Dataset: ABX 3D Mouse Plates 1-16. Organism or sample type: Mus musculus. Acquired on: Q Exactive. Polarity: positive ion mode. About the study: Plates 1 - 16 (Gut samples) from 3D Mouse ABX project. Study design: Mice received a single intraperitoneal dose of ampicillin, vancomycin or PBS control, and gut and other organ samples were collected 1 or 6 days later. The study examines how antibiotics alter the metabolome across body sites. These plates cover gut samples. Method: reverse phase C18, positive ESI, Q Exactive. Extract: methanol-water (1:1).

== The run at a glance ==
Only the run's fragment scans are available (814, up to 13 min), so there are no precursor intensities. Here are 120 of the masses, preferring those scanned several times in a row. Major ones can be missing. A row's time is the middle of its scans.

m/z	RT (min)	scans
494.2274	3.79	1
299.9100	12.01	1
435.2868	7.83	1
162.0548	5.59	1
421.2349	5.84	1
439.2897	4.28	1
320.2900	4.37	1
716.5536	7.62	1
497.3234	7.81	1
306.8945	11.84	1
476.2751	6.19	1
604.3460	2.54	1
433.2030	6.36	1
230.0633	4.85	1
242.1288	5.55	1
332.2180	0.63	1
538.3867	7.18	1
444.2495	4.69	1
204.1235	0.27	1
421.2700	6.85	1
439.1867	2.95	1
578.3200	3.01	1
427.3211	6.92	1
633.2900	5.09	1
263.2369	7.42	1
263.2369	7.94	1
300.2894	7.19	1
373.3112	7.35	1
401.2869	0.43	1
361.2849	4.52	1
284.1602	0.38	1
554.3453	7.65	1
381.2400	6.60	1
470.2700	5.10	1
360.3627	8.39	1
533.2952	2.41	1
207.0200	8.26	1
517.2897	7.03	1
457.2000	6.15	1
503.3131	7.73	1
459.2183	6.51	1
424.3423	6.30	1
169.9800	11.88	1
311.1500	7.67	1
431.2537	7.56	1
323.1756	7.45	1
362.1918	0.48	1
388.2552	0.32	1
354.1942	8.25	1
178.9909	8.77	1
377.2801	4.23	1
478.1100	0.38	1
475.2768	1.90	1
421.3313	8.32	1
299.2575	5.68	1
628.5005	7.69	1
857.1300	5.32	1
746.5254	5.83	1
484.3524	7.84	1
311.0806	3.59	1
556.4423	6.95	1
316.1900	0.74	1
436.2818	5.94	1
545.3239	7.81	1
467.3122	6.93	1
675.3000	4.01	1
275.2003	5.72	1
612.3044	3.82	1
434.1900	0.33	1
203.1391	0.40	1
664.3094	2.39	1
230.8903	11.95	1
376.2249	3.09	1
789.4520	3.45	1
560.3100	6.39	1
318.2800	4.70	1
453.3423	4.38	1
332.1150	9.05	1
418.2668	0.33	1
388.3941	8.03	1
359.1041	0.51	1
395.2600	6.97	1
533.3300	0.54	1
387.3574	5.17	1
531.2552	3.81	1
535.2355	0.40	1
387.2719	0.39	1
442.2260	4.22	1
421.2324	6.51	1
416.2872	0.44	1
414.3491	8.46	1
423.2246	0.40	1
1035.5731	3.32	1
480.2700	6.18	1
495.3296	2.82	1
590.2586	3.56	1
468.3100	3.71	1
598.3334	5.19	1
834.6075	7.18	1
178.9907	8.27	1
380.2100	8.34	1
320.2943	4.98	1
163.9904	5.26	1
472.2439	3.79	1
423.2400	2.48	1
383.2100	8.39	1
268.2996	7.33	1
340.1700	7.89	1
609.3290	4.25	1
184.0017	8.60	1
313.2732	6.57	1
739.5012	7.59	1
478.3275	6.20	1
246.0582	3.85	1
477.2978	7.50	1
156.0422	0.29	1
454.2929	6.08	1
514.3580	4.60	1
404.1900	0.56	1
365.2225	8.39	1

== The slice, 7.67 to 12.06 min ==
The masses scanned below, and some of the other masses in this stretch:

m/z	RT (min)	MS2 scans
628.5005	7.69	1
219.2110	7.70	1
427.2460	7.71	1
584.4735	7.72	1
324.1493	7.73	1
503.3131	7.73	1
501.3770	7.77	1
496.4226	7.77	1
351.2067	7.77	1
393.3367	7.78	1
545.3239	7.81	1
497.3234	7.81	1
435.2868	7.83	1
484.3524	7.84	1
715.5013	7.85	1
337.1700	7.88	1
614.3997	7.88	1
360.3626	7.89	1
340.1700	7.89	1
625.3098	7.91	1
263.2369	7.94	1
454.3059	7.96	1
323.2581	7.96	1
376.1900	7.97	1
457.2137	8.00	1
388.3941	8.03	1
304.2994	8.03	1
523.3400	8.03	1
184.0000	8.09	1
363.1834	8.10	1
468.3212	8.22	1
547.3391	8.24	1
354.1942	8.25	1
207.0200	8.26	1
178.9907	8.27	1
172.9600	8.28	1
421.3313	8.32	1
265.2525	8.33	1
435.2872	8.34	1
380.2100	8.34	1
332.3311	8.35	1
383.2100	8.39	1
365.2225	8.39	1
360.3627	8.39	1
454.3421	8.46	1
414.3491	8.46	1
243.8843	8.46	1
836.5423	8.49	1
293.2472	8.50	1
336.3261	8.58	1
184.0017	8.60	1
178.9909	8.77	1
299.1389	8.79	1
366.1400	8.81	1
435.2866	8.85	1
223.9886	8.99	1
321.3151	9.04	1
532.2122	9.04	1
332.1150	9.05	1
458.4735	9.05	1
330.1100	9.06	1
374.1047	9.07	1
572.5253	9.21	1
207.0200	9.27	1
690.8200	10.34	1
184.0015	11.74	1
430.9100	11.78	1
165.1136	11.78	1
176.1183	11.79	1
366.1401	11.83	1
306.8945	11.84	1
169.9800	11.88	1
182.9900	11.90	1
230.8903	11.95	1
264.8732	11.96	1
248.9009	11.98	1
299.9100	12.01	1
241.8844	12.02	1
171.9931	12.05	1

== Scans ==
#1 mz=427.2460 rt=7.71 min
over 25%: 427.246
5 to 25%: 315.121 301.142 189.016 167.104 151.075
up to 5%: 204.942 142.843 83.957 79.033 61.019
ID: Ion C24H36NaO5+, likely [M+Na]+ of C24H36O5; structure open. (p = 0.95). Likely class: Benzene and substituted derivatives.
Annotated peaks: 427.246: C24H36NaO5+ precursor | 315.121: C16H20NaO5+ | 301.142: C16H22NaO4+ | 189.016: C8H6NaO4+ | 167.104: C8H16NaO2+ | 151.075: C9H11O2+
Candidates for C24H36O5 [M+Na]+, with the chance of each: 0.08 CCCCC(CC)COC(=O)c1ccccc1C(=O)OCC(CC)CCC(C)=O (in silico) | 0.05 2-O-octanoyl 1-O-octyl benzene-1,2-dicarboxylate, CCCCCCCCOC(=O)c1ccccc1C(=O)OC(=O)CCCCCCC | 0.87 none of these

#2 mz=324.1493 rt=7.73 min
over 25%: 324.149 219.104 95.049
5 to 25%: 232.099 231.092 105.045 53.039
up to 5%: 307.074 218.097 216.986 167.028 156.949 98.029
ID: Composition C22H18N3+; not identified further. (p = 0.99).
Annotated peaks: 324.149: C22H18N3+ precursor | 232.099: C16H12N2+• | 231.092: C16H11N2+ (loss of C6H7N) | 219.104: C16H13N+• | 218.097: C16H12N+ | 105.045: C6H5N2+ | 53.039: C4H5+

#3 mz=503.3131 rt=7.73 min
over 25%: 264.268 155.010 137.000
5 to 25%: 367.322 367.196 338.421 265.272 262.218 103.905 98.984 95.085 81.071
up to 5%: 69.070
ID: Fragments with one fitting formula: 95.085 C7H11+, 81.071 C6H9+.

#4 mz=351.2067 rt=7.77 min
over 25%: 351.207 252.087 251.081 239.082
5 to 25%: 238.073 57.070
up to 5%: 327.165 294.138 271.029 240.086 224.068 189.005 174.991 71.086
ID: Ion C22H27N2O2+, likely [M+H]+ of C22H26N2O2; structure open. (p = 0.98). Likely class: Anthracenes.
Annotated peaks: 351.207: C22H27N2O2+ precursor | 251.081: C15H11N2O2+ | 239.082: C14H11N2O2+ | 238.073: C14H10N2O2+• | 71.086: C5H11+ | 57.070: C4H9+
Candidates for C22H26N2O2 [M+H]+, with the chance of each: 0.07 CCCCC(CC)CNc1ccc(N)c2c1C(=O)c1ccccc1C2=O (in silico) | 0.06 1-amino-4-(octylamino)anthracene-9,10-dione, CCCCCCCCNc1ccc(N)c2c1C(=O)c1ccccc1C2=O | 0.87 none of these

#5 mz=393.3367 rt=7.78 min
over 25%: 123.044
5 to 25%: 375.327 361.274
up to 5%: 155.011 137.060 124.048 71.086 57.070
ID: Ion C25H45O3+, likely [M+H]+ of C25H44O3; structure open. (p = 0.98).
Annotated peaks: 375.327: C25H43O2+ (loss of H2O) | 123.044: C7H7O2+ | 71.086: C5H11+
Candidates for C25H44O3 [M+H]+, with the chance of each: 0.10 5-(2-hydroxynonadecyl)benzene-1,3-diol, CCCCCCCCCCCCCCCCCC(O)Cc1cc(O)cc(O)c1 (in silico) | 0.90 none of these

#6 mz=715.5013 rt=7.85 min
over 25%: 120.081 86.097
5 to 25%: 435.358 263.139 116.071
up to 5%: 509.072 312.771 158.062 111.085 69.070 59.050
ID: Ion C40H67N4O7+, likely [M+H]+ of C40H66N4O7; structure open. (p = 0.94). Likely class: Polypeptides.
Annotated peaks: 435.358: C26H47N2O3+ | 263.139: C14H19N2O3+ | 120.081: C8H10N+ | 116.071: C5H10NO2+ | 86.097: C5H12N+

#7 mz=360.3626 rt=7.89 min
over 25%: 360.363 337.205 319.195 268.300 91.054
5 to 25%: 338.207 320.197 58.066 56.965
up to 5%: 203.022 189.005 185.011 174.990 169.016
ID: Composition C25H46N+; not identified further. This scan alone may not settle the call.

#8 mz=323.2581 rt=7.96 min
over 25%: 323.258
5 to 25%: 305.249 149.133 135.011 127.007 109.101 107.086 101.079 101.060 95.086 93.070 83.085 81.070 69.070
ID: Composition C20H35O3+; not identified further. (p = 1.00).
Annotated peaks: 323.258: C20H35O3+ precursor | 305.249: C20H33O2+ (loss of H2O) | 149.133: C11H17+ | 109.101: C8H13+ | 107.086: C8H11+ | 101.060: C5H9O2+ | 95.086: C7H11+ | 93.070: C7H9+ | 83.085: C6H11+ | 81.070: C6H9+ | 69.070: C5H9+

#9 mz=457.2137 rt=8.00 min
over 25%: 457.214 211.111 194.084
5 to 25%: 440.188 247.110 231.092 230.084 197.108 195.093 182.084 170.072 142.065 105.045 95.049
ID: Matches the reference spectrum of Sudan Black B. Formula C29H24N6, ion [M+H]+, structure CC1(C)Nc2cccc3c(N=Nc4ccc(N=Nc5ccccc5)c5ccccc45)ccc(c23)N1.
Annotated peaks: 457.214: C29H25N6+ precursor | 440.188: C29H22N5+ (loss of NH3) | 247.110: C16H13N3+• | 231.092: C16H11N2+ | 230.084: C16H10N2+• | 211.111: C13H13N3+• | 197.108: C13H13N2+ | 195.093: C13H11N2+ | 194.084: C13H10N2+• | 182.084: C12H10N2+• | 170.072: C10H8N3+ | 142.065: C10H8N+ | 105.045: C6H5N2+

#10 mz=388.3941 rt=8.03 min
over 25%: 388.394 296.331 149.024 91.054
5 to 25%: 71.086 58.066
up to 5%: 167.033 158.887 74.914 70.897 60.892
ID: [M]+ of C27H50N: N-Benzyldimethylstearyl ammonium, CCCCCCCCCCCCCCCCCC[N+](C)(C)Cc1ccccc1, or an isomer much like it. (p = 0.93). Likely class: Benzene and substituted derivatives.
Annotated peaks: 388.394: C27H50N+ precursor | 296.331: C20H42N+ (loss of C7H8) | 91.054: C7H7+ | 71.086: C5H11+ | 58.066: C3H8N+

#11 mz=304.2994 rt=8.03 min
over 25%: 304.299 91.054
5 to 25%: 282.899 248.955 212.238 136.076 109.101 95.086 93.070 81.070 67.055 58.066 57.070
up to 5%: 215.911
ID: Composition C21H38N+; not identified further. (p = 0.99). Likely class: Benzene and substituted derivatives.
Annotated peaks: 304.299: C21H38N+ precursor | 212.238: C14H30N+ (loss of C7H8) | 109.101: C8H13+ | 95.086: C7H11+ | 93.070: C7H9+ | 91.054: C7H7+ | 81.070: C6H9+ | 67.055: C5H7+ | 58.066: C3H8N+ | 57.070: C4H9+

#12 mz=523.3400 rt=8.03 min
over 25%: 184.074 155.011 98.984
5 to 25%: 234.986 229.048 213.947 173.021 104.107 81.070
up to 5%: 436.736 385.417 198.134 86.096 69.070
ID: Ion C26H52O8P+, likely [M+H]+ of C26H51O8P; structure open. (p = 0.71). Likely class: Glycerophospholipids.
Annotated peaks: 229.048: C6H14O7P+ | 173.021: C3H10O6P+ | 155.011: C3H8O5P+ | 98.984: H4O4P+ | 81.070: C6H9+ | 69.070: C5H9+

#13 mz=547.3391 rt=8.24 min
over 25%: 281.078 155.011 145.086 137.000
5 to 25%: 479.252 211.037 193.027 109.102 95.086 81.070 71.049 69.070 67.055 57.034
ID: Ion C28H52O8P+, likely [M+H]+ of C28H51O8P; structure open. (p = 0.84). Likely class: Glycerophospholipids.
Annotated peaks: 281.078: C10H18O7P+ | 211.037: C6H12O6P+ | 155.011: C3H8O5P+ | 145.086: C7H13O3+ | 137.000: C3H6O4P+ | 109.102: C8H13+ | 95.086: C7H11+ | 81.070: C6H9+ | 71.049: C4H7O+ | 69.070: C5H9+ | 67.055: C5H7+ | 57.034: C3H5O+

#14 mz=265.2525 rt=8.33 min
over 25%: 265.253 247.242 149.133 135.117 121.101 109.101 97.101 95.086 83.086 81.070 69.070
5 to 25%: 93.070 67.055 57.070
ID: C18H34O2, seen as [M+H-H2O]+: FA 18:1. Compound class: fatty acid.
Annotated peaks: 265.253: C18H33O+ precursor | 247.242: C18H31+ (loss of H2O) | 149.133: C11H17+ | 135.117: C10H15+ | 121.101: C9H13+ | 109.101: C8H13+ | 97.101: C7H13+ | 95.086: C7H11+ | 93.070: C7H9+ | 83.086: C6H11+ | 81.070: C6H9+ | 69.070: C5H9+ | 67.055: C5H7+ | 57.070: C4H9+

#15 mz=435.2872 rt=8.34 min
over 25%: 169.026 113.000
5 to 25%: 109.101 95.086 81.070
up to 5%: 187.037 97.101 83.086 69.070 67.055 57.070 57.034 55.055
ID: Ion C22H44O6P+, likely [M+H]+ of C22H43O6P; structure open. (p = 0.98).
Annotated peaks: 169.026: C4H10O5P+ | 113.000: CH6O4P+ | 109.101: C8H13+ | 97.101: C7H13+ | 95.086: C7H11+ | 83.086: C6H11+ | 81.070: C6H9+ | 57.034: C3H5O+
Candidates for C22H43O6P [M+H]+, with the chance of each: 0.15 CCCCCCCCC=CCCCCCCC=COCC(O)COP(=O)(O)OC (in silico) | 0.85 none of these

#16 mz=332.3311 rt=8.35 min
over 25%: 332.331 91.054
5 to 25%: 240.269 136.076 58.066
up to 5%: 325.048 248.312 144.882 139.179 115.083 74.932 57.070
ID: [M]+ of C23H42N: Benzyl-dimethyl-tetradecylammonium, CCCCCCCCCCCCCC[N+](C)(C)Cc1ccccc1, or an isomer much like it. (p = 0.94).
Annotated peaks: 332.331: C23H42N+ precursor | 240.269: C16H34N+ (loss of C7H8) | 91.054: C7H7+ | 58.066: C3H8N+

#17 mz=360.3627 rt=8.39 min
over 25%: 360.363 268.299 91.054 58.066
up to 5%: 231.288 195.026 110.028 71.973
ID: Fragments with one fitting formula: 91.054 C7H7+, 58.066 C3H8N+.

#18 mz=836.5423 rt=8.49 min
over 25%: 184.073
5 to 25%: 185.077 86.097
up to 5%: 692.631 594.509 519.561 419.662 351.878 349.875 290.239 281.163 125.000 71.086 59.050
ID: Ion C46H79NO10P+, likely [M+H]+ of C46H78NO10P; structure open. (p = 0.70). Likely class: Glycerophospholipids. This scan alone may not settle the call.
Annotated peaks: 184.073: C5H15NO4P+ | 125.000: C2H6O4P+ | 86.097: C5H12N+

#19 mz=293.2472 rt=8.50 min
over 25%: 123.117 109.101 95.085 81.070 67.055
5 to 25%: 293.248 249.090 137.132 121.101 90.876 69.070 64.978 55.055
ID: Composition C19H33O2+; not identified further. (p = 1.00). Likely class: Fatty Acyls.
Annotated peaks: 293.248: C19H33O2+ precursor | 137.132: C10H17+ | 123.117: C9H15+ | 121.101: C9H13+ | 109.101: C8H13+ | 95.085: C7H11+ | 81.070: C6H9+ | 69.070: C5H9+ | 67.055: C5H7+ | 55.055: C4H7+

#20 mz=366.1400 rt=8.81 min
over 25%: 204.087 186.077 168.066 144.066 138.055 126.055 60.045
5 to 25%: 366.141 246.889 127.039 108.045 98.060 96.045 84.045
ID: Composition C14H24NO10+; not identified further. (p = 1.00). Likely class: Organooxygen compounds.
Annotated peaks: 366.141: C14H24NO10+ precursor | 204.087: C8H14NO5+ | 186.077: C8H12NO4+ | 168.066: C8H10NO3+ | 144.066: C6H10NO3+ | 138.055: C7H8NO2+ | 127.039: C6H7O3+ | 126.055: C6H8NO2+ | 108.045: C6H6NO+ | 98.060: C5H8NO+ | 96.045: C5H6NO+ | 84.045: C4H6NO+ | 60.045: C2H6NO+

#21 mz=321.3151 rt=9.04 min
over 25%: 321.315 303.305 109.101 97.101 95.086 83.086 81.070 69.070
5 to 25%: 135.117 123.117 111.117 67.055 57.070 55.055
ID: Composition C22H41O+; not identified further. (p = 1.00). Likely class: Fatty Acyls.
Annotated peaks: 321.315: C22H41O+ precursor | 303.305: C22H39+ (loss of H2O) | 135.117: C10H15+ | 123.117: C9H15+ | 111.117: C8H15+ | 109.101: C8H13+ | 97.101: C7H13+ | 95.086: C7H11+ | 83.086: C6H11+ | 81.070: C6H9+ | 69.070: C5H9+ | 67.055: C5H7+ | 57.070: C4H9+ | 55.055: C4H7+

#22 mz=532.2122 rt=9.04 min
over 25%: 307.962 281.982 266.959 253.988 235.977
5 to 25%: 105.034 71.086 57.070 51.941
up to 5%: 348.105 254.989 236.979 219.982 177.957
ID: Fragments with one fitting formula: 71.086 C5H11+, 57.070 C4H9+.

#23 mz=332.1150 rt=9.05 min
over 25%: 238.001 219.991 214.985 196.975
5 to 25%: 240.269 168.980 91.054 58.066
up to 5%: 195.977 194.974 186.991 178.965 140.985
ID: Fragments with one fitting formula: 91.054 C7H7+, 58.066 C3H8N+.

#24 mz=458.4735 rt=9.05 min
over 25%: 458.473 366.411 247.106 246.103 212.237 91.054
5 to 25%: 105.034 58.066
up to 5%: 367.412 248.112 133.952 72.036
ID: Fragments with one fitting formula: 91.054 C7H7+, 58.066 C3H8N+.

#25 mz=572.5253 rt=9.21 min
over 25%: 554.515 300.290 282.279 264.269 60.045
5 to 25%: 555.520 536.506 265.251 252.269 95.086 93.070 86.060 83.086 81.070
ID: Ion C34H70NO5+, likely [M+H]+ of C34H69NO5; structure open. (p = 0.99). Likely class: Sphingolipids.
Annotated peaks: 554.515: C34H68NO4+ (loss of H2O) | 536.506: C34H66NO3+ (loss of 2 H2O) | 300.290: C18H38NO2+ | 282.279: C18H36NO+ | 264.269: C18H34N+ | 252.269: C17H34N+ | 95.086: C7H11+ | 93.070: C7H9+ | 86.060: C4H8NO+ | 83.086: C6H11+ | 81.070: C6H9+ | 60.045: C2H6NO+

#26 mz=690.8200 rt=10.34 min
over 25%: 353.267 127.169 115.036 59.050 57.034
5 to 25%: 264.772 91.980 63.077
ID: Fragments with one fitting formula: 59.050 C3H7O+, 57.034 C3H5O+.

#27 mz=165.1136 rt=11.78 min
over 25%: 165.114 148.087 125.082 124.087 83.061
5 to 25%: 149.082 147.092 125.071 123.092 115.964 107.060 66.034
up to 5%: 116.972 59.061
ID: Composition C8H13N4+; not identified further. (p = 1.00).
Annotated peaks: 165.114: C8H13N4+ precursor | 149.082: C7H9N4+ (loss of CH4) | 148.087: C8H10N3+ (loss of NH3) | 125.082: C5H9N4+ (loss of C3H4) | 124.087: C6H10N3+ (loss of C2H3N) | 123.092: C7H11N2+ (loss of CH2N2) | 107.060: C6H7N2+ (loss of C2H6N2) | 83.061: C4H7N2+ (loss of C4H6N2) | 66.034: C4H4N+ (loss of C4H9N3) | 59.061: C2H7N2+

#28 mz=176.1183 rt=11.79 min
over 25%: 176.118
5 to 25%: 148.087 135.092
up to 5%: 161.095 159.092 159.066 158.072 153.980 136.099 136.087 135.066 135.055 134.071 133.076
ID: Composition C10H14N3+; not identified further. (p = 0.99).
Annotated peaks: 176.118: C10H14N3+ precursor | 161.095: C9H11N3+• | 159.092: C10H11N2+ (loss of NH3) | 148.087: C8H10N3+ (loss of C2H4) | 136.099: C8H12N2+• | 136.087: C7H10N3+ (loss of C3H4) | 135.092: C8H11N2+ (loss of C2H3N) | 134.071: C7H8N3+ (loss of C3H6) | 133.076: C8H9N2+ (loss of C2H5N)

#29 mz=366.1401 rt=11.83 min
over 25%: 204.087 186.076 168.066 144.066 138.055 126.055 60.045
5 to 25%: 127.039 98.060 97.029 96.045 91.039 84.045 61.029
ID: Composition C14H24NO10+; not identified further. (p = 1.00).
Annotated peaks: 204.087: C8H14NO5+ | 186.076: C8H12NO4+ | 168.066: C8H10NO3+ | 144.066: C6H10NO3+ | 138.055: C7H8NO2+ | 127.039: C6H7O3+ | 126.055: C6H8NO2+ | 98.060: C5H8NO+ | 97.029: C5H5O2+ | 96.045: C5H6NO+ | 91.039: C3H7O3+ | 84.045: C4H6NO+ | 61.029: C2H5O2+ | 60.045: C2H6NO+

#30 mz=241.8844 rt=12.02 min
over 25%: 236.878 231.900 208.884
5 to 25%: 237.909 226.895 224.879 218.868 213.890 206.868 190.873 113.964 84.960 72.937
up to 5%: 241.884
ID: Likely inorganic or metal-containing ion. (p = 0.80)

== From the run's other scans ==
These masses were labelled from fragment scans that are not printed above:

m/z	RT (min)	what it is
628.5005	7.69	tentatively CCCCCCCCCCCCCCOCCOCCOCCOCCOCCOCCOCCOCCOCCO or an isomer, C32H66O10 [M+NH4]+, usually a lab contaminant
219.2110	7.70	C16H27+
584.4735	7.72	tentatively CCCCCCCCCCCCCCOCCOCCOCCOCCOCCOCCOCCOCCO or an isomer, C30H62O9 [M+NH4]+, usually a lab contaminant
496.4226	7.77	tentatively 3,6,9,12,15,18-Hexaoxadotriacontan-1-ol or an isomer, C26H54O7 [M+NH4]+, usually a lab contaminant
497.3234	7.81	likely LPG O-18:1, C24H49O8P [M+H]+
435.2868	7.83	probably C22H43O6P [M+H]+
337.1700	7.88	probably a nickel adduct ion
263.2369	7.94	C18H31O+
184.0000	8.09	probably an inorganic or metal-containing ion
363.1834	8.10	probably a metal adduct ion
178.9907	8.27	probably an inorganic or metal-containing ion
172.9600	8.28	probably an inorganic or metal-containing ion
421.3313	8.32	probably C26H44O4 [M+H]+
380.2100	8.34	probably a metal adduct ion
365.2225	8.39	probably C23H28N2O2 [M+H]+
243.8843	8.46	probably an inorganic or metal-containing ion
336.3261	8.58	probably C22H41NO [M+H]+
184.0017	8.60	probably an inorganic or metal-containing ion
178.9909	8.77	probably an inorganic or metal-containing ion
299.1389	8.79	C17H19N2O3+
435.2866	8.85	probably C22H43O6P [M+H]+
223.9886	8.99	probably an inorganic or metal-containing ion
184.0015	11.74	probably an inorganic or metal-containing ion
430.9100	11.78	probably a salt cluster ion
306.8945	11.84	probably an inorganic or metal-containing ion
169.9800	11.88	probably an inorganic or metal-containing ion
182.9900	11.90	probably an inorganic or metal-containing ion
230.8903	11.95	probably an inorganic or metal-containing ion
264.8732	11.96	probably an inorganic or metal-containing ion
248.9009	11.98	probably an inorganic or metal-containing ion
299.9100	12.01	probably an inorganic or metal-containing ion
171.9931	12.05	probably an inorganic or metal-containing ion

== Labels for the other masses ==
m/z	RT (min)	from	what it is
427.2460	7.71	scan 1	probably C24H36O5 [M+Na]+
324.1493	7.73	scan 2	C22H18N3+
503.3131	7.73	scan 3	not assigned
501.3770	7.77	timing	probably [M+Na]+ of the molecule that gives 496.4226 (tentatively 3,6,9,12,15,18-Hexaoxadotriacontan-1-ol or an isomer), usually a lab contaminant
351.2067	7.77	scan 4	probably C22H26N2O2 [M+H]+
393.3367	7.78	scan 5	probably C25H44O3 [M+H]+
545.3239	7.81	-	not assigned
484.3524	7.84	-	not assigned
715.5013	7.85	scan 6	probably C40H66N4O7 [M+H]+
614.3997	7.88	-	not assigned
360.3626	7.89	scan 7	probably C25H46N+
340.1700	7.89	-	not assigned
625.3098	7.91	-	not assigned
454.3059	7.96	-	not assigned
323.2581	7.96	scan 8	C20H35O3+
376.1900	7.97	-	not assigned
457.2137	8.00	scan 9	putatively Sudan Black B, C29H24N6 [M+H]+, usually a lab contaminant
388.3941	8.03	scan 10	N-Benzyldimethylstearyl ammonium or an isomer, C27H50N [M]+, usually a lab contaminant
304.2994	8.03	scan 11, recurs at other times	C21H38N+ (perhaps background, or a peak's tail)
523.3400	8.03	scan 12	probably C26H51O8P [M+H]+
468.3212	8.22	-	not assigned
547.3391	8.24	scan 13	probably C28H51O8P [M+H]+
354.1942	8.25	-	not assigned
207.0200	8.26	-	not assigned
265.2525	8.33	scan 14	putatively FA 18:1, C18H34O2 [M+H-H2O]+
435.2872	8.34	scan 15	probably C22H43O6P [M+H]+
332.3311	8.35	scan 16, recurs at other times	Benzyl-dimethyl-tetradecylammonium or an isomer, C23H42N [M]+, usually a lab contaminant (perhaps background, or a peak's tail)
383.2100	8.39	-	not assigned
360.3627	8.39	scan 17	not assigned
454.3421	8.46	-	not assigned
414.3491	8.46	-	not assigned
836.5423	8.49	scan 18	probably C46H78NO10P [M+H]+
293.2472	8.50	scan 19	C19H33O2+
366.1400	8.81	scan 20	C14H24NO10+
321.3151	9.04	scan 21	C22H41O+
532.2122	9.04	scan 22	not assigned
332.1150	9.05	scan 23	not assigned
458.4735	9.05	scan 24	not assigned
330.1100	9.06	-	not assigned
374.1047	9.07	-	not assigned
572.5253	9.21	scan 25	probably C34H69NO5 [M+H]+
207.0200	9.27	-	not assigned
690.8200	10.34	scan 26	not assigned
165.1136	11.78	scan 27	C8H13N4+
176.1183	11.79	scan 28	C10H14N3+
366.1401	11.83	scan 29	C14H24NO10+
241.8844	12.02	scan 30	probably an inorganic or metal-containing ion

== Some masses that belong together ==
- At 7.77 min, 2 masses probably come from one molecule, tentatively 3,6,9,12,15,18-Hexaoxadotriacontan-1-ol or an isomer (C26H54O7), usually a lab contaminant: 496.4226 [M+NH4]+ and 501.3770 [M+Na]+.